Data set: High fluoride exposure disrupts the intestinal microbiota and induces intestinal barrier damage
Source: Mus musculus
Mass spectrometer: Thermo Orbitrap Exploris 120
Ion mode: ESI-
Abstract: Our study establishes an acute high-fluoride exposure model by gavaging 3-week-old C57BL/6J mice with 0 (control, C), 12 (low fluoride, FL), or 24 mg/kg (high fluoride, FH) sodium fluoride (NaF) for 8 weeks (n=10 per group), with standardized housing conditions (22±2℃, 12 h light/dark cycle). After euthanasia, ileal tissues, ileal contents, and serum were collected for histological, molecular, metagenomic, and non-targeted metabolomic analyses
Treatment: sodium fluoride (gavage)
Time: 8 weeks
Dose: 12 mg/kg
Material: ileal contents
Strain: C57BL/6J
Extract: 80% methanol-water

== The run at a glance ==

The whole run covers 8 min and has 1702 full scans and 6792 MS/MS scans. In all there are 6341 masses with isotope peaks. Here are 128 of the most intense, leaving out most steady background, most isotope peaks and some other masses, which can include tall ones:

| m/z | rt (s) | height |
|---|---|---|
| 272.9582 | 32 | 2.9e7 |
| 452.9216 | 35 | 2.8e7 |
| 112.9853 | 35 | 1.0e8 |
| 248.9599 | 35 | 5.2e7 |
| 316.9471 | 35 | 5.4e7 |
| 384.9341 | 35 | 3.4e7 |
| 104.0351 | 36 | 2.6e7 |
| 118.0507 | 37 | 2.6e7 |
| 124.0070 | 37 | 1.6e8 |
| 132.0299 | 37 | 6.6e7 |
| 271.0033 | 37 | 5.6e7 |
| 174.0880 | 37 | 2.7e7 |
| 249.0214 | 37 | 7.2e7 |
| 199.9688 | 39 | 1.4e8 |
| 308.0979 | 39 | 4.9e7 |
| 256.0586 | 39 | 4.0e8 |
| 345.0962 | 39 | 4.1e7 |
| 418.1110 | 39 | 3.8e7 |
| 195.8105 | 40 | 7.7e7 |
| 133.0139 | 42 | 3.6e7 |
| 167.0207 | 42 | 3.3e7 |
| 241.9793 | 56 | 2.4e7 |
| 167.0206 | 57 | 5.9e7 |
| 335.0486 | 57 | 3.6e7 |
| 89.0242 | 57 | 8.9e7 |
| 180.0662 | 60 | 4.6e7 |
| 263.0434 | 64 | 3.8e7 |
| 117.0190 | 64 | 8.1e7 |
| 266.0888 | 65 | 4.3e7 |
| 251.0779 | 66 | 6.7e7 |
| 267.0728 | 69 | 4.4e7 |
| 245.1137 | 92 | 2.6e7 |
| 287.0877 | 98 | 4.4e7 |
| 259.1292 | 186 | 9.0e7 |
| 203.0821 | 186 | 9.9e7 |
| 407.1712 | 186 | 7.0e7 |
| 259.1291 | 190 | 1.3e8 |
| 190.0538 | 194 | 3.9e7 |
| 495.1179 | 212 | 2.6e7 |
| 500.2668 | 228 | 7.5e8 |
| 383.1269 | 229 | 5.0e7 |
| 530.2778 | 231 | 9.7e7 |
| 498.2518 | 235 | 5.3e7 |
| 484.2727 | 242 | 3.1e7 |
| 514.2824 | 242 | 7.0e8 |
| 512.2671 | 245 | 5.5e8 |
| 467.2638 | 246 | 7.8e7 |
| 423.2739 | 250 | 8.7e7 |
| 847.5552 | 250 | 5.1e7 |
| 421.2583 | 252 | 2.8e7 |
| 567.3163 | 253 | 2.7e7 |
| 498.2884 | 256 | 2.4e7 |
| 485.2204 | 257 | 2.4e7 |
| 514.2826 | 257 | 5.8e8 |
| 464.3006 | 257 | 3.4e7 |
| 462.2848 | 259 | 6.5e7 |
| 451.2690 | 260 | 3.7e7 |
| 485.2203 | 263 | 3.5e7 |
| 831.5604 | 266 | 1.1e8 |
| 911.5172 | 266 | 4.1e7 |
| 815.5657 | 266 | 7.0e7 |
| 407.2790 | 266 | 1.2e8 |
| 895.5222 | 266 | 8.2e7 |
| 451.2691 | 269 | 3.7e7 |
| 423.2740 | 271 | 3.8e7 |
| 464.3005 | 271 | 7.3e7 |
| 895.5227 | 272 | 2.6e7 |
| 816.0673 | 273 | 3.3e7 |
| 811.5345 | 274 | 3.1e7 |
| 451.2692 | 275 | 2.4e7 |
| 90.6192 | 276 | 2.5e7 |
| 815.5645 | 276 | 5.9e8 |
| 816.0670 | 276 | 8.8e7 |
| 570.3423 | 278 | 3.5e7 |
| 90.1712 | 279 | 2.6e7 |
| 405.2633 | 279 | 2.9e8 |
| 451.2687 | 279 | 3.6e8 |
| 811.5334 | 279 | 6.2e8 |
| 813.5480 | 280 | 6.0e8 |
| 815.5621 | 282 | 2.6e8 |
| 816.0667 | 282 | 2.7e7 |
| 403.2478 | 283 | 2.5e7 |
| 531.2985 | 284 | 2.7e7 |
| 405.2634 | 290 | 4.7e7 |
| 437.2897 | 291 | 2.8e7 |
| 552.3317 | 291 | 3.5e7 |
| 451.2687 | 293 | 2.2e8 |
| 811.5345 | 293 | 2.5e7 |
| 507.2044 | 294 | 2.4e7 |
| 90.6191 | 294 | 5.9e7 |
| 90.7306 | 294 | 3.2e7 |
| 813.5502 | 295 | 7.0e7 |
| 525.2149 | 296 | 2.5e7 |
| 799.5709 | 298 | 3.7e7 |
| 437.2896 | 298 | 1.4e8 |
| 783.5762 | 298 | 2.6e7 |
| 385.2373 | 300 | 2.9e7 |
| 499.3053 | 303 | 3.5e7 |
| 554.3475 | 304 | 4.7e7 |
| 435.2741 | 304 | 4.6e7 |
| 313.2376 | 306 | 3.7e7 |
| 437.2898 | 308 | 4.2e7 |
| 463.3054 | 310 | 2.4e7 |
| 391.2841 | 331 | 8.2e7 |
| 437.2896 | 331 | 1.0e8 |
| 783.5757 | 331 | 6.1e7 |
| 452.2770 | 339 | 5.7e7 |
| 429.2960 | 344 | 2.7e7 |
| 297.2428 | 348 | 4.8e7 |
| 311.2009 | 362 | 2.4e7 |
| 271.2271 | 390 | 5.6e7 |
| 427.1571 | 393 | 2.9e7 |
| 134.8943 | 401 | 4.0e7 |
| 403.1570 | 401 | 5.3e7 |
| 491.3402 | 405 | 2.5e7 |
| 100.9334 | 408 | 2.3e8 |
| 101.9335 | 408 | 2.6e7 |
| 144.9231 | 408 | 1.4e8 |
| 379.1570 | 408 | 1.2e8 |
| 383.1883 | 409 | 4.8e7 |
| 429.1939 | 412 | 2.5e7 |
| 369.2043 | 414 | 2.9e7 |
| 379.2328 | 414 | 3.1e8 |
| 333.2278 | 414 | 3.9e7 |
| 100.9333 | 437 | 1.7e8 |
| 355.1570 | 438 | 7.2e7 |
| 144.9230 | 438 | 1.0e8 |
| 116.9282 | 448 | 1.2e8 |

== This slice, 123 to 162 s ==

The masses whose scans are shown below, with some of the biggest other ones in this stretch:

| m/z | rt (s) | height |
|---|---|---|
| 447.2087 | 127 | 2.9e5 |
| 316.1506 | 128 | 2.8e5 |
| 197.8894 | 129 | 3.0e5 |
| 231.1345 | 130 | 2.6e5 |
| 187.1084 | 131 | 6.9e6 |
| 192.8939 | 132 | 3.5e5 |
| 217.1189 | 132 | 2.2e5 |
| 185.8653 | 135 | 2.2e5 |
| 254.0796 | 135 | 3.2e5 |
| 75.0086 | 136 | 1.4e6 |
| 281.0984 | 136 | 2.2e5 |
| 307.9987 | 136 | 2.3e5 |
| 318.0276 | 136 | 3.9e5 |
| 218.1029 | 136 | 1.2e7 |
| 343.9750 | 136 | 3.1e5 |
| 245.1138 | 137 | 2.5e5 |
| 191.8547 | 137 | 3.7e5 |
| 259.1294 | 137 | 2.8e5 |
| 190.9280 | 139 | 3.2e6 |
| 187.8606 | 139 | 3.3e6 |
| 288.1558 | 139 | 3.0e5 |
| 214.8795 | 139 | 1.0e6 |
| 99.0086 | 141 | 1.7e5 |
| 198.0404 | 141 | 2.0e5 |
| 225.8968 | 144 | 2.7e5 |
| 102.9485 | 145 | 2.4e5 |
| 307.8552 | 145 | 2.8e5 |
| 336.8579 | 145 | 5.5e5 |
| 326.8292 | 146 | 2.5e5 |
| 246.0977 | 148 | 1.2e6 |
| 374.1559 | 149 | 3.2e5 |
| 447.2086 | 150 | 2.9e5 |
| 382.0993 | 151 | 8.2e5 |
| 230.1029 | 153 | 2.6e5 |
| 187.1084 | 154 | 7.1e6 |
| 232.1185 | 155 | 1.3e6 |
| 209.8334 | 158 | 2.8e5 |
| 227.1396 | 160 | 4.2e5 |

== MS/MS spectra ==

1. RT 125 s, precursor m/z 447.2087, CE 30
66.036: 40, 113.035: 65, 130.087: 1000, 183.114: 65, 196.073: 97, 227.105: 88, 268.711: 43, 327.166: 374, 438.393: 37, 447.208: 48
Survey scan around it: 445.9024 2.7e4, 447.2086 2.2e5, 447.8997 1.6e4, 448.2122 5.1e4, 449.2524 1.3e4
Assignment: C18H31N4O9-; most likely C18H32N4O9 as [M-H]-. No structure assigned. Estimated probability 0.99.
Annotated peaks:
  113.035 = C4H5N2O2-
  130.087 = C6H12NO2-
  183.114 = C9H15N2O2-
  196.073 = C8H10N3O3-
  447.208 = precursor
Ranked candidates for C18H32N4O9 [M-H]-:
  CC(=O)NC1C(NC(=O)CC(N)C(=O)NC(CC(C)C)C(=O)O)OC(CO)C(O)C1O (in silico), p=9%
  CCC(C)C(NC(=O)C(N)CC(=O)NC1OC(CO)C(O)C(O)C1NC(C)=O)C(=O)O (in silico), p=4%
  none of these, p=87%

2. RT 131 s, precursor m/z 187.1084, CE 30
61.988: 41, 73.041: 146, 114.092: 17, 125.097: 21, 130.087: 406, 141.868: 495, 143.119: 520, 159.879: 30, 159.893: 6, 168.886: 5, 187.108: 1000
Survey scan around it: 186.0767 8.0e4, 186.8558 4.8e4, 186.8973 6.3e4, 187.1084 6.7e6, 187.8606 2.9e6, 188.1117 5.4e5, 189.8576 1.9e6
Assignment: C8H15N2O3-; most likely C8H16N2O3 as [M-H]-. No structure assigned. Estimated probability 0.99. Likely class: Carboxylic acids and derivatives.
Annotated peaks:
  73.041 = C2H5N2O- (loss of C6H10O2)
  130.087 = C6H12NO2- (loss of C2H3NO)
  143.119 = C7H15N2O- (loss of CO2)
  187.108 = precursor
Ranked candidates for C8H16N2O3 [M-H]-:
  Gly-Leu, CC(C)CC(NC(=O)CN)C(=O)O, p=30%
  Gly-Ile, CCC(C)C(NC(=O)CN)C(=O)O, p=9%
  none of these, p=61%

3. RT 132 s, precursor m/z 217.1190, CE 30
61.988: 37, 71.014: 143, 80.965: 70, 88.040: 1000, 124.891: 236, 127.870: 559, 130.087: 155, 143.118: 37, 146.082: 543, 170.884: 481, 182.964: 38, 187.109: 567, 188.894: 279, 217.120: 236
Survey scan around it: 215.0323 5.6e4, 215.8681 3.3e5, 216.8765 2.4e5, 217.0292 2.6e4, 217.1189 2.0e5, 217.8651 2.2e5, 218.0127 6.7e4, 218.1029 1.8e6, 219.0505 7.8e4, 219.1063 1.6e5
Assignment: C9H17N2O4-; most likely C9H18N2O4 as [M-H]-. No structure assigned. Estimated probability 0.99. Likely class: Carboxylic acids and derivatives.
Annotated peaks:
  71.014 = C3H3O2- (loss of C6H14N2O2)
  88.040 = C3H6NO2- (loss of C6H11NO2)
  130.087 = C6H12NO2- (loss of C3H5NO2)
  146.082 = C6H12NO3- (loss of C3H5NO)
  187.109 = C8H15N2O3- (loss of CH2O)
  217.120 = precursor

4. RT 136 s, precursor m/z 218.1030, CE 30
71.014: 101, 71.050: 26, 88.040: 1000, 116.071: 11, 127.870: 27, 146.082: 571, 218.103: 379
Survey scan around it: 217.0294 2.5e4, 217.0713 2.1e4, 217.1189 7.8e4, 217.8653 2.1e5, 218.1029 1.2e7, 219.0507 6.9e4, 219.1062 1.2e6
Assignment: C9H17NO5, seen as [M-H]-; assigned to pantothenic acid, CC(C)(CO)C(O)C(=O)NCCC(=O)O. Estimated probability 0.97. Likely class: Organooxygen compounds.
Annotated peaks:
  71.014 = C3H3O2- (loss of C6H13NO3)
  88.040 = C3H6NO2- (loss of C6H10O3)
  146.082 = C6H12NO3- (*NC(=O)C(O)C(C)(C)CO)
  218.103 = precursor
Ranked candidates for C9H17NO5 [M-H]-:
  pantothenic acid, CC(C)(CO)C(O)C(=O)NCCC(=O)O, p=97%
  none of these, p=3%

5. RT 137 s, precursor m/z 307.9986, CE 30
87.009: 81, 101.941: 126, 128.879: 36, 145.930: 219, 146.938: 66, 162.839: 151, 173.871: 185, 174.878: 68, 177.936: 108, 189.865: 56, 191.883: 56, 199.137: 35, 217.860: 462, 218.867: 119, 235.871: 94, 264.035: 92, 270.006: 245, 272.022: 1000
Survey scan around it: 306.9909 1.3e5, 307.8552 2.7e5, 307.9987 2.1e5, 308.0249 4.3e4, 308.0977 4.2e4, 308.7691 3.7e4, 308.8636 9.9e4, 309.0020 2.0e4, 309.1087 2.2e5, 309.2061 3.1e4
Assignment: Reads as inorganic or metal-containing ion. Estimated probability 0.80. The spectrum may be mixed.

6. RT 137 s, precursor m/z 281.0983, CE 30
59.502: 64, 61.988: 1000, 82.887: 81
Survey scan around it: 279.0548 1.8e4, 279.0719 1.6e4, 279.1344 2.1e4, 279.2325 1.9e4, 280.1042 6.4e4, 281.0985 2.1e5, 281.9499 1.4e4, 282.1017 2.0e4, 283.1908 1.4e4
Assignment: Comes out with scan 4, and the two masses fit one molecule, C9H17NO5, as [M-H]- there and [M+NO3]- here. That would make the ion C9H17N2O8-.

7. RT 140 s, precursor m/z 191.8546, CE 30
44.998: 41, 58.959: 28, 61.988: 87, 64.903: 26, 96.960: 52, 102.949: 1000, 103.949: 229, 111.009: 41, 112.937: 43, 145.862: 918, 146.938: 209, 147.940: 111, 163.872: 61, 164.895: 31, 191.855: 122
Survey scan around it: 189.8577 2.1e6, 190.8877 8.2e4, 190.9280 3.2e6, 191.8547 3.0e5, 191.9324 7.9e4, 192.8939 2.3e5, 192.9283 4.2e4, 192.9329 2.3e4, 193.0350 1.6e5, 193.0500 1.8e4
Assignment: Reads as inorganic or metal-containing ion. Estimated probability 0.80.

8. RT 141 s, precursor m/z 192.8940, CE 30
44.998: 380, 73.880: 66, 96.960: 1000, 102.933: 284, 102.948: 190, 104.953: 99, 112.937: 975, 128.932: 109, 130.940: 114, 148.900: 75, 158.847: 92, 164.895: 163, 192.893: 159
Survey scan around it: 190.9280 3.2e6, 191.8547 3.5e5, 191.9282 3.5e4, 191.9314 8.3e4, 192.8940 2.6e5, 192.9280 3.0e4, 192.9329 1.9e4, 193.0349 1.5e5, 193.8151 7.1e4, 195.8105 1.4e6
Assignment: Reads as inorganic or metal-containing ion. Estimated probability 0.80.

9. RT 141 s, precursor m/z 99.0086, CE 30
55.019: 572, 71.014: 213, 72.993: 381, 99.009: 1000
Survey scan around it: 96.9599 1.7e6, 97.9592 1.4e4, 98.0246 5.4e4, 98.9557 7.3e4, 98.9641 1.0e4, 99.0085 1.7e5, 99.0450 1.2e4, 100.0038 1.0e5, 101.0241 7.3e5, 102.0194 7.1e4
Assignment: The ion is C4H3O3-. May be an in-source fragment. Estimated probability 1.00.
Annotated peaks:
  55.019 = C3H3O- (loss of CO2)
  71.014 = C3H3O2- (loss of CO)
  72.993 = C2HO3- (loss of C2H2)
  99.009 = precursor

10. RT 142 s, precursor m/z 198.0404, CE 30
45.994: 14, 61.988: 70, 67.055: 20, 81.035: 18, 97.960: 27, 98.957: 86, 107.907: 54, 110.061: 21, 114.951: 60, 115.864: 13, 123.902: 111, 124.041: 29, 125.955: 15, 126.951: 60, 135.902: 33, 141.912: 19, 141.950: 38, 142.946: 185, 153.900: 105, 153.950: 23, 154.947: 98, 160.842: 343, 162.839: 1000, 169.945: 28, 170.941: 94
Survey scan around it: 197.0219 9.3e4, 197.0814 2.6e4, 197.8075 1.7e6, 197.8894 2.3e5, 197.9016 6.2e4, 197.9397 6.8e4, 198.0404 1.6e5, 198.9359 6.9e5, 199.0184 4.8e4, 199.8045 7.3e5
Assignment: Reads as inorganic or metal-containing ion. Estimated probability 0.80. The spectrum may be mixed.

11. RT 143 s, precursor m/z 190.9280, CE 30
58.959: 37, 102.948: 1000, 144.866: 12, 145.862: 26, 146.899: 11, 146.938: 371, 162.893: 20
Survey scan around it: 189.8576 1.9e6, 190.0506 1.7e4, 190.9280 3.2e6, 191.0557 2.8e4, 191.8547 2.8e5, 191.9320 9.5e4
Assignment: Reads as inorganic or metal-containing ion. Estimated probability 0.80.

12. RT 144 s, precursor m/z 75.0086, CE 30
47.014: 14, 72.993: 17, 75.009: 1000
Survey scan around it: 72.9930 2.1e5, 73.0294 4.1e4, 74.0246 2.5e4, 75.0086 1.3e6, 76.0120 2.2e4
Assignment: The ion is C2H3O3-. May be an in-source fragment.

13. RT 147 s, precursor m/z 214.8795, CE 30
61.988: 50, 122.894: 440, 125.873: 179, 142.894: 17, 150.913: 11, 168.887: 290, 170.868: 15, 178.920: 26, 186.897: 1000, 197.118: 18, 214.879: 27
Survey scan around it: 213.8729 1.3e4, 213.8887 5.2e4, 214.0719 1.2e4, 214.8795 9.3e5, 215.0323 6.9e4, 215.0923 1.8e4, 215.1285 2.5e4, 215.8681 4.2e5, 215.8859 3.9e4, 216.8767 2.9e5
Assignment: Reads as inorganic or metal-containing ion. Estimated probability 0.80.

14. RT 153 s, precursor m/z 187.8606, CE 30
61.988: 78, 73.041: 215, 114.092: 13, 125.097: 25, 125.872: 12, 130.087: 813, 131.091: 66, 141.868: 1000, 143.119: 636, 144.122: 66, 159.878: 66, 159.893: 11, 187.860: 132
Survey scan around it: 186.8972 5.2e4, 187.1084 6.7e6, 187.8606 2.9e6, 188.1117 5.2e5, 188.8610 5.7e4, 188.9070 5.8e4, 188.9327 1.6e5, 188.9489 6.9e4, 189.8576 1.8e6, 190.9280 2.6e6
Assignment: Reads as inorganic or metal-containing ion. This scan alone may not settle the call. Estimated probability 0.78. The spectrum may be mixed.

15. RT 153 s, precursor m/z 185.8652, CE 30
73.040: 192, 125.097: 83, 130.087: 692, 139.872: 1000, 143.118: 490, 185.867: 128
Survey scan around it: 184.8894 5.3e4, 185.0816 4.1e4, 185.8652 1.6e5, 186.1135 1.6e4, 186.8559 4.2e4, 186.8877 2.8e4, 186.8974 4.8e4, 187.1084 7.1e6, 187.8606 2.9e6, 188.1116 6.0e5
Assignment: Reads as inorganic or metal-containing ion. This scan alone may not settle the call. Estimated probability 0.78.

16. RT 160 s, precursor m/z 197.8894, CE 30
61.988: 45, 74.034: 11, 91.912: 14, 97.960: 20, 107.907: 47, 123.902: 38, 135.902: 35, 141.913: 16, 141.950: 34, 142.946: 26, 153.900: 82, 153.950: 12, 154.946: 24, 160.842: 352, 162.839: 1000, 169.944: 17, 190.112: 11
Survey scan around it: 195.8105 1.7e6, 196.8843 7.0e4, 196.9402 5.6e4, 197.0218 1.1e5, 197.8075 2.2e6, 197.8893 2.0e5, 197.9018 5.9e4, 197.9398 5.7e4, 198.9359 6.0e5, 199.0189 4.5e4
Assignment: Reads as inorganic or metal-containing ion. Estimated probability 0.80. The spectrum may be mixed.

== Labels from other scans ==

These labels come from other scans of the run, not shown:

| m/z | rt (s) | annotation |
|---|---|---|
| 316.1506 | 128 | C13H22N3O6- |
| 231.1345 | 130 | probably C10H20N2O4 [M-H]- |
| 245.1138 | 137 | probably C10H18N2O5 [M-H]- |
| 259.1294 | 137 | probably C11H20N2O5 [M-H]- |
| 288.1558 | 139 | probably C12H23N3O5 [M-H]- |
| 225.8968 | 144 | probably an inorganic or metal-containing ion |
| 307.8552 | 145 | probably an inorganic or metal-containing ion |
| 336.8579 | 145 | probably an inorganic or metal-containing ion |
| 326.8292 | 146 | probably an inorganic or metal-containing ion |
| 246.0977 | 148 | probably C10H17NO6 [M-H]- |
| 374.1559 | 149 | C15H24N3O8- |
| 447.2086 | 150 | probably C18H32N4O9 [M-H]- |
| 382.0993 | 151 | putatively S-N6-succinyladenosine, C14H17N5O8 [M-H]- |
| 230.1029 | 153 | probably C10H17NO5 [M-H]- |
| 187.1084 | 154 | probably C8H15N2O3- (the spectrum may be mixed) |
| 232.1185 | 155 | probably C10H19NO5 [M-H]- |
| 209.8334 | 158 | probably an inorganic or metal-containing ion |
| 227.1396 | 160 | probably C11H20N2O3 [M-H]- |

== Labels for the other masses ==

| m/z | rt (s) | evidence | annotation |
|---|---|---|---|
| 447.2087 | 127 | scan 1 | probably C18H32N4O9 [M-H]- |
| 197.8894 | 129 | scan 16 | probably an inorganic or metal-containing ion |
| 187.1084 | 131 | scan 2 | probably C8H16N2O3 [M-H]- |
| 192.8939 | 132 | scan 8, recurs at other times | probably an inorganic or metal-containing ion (perhaps background, or a peak's tail) |
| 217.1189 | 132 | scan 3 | probably C9H18N2O4 [M-H]- |
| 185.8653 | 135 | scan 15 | probably an inorganic or metal-containing ion |
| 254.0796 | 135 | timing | probably [M+Cl]- of the molecule that gives 218.1029 (pantothenic acid) |
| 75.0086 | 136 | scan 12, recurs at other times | probably C2H3O3- (perhaps background, or a peak's tail) |
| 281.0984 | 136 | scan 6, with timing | probably [M+NO3]- of the molecule that gives 218.1029 (pantothenic acid) |
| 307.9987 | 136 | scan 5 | probably an inorganic or metal-containing ion |
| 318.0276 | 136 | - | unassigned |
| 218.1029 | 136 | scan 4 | pantothenic acid, C9H17NO5 [M-H]- |
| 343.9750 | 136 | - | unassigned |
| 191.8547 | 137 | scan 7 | probably an inorganic or metal-containing ion |
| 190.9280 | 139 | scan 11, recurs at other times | probably an inorganic or metal-containing ion (perhaps background, or a peak's tail) |
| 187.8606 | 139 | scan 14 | probably an inorganic or metal-containing ion |
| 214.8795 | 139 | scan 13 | probably an inorganic or metal-containing ion |
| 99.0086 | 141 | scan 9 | C4H3O3- |
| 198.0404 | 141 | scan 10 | probably an inorganic or metal-containing ion |
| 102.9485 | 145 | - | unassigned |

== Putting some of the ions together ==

- At 136 s, 3 masses probably come from one molecule, pantothenic acid (C9H17NO5): 218.1029 [M-H]-, 254.0796 [M+Cl]- and 281.0984 [M+NO3]-.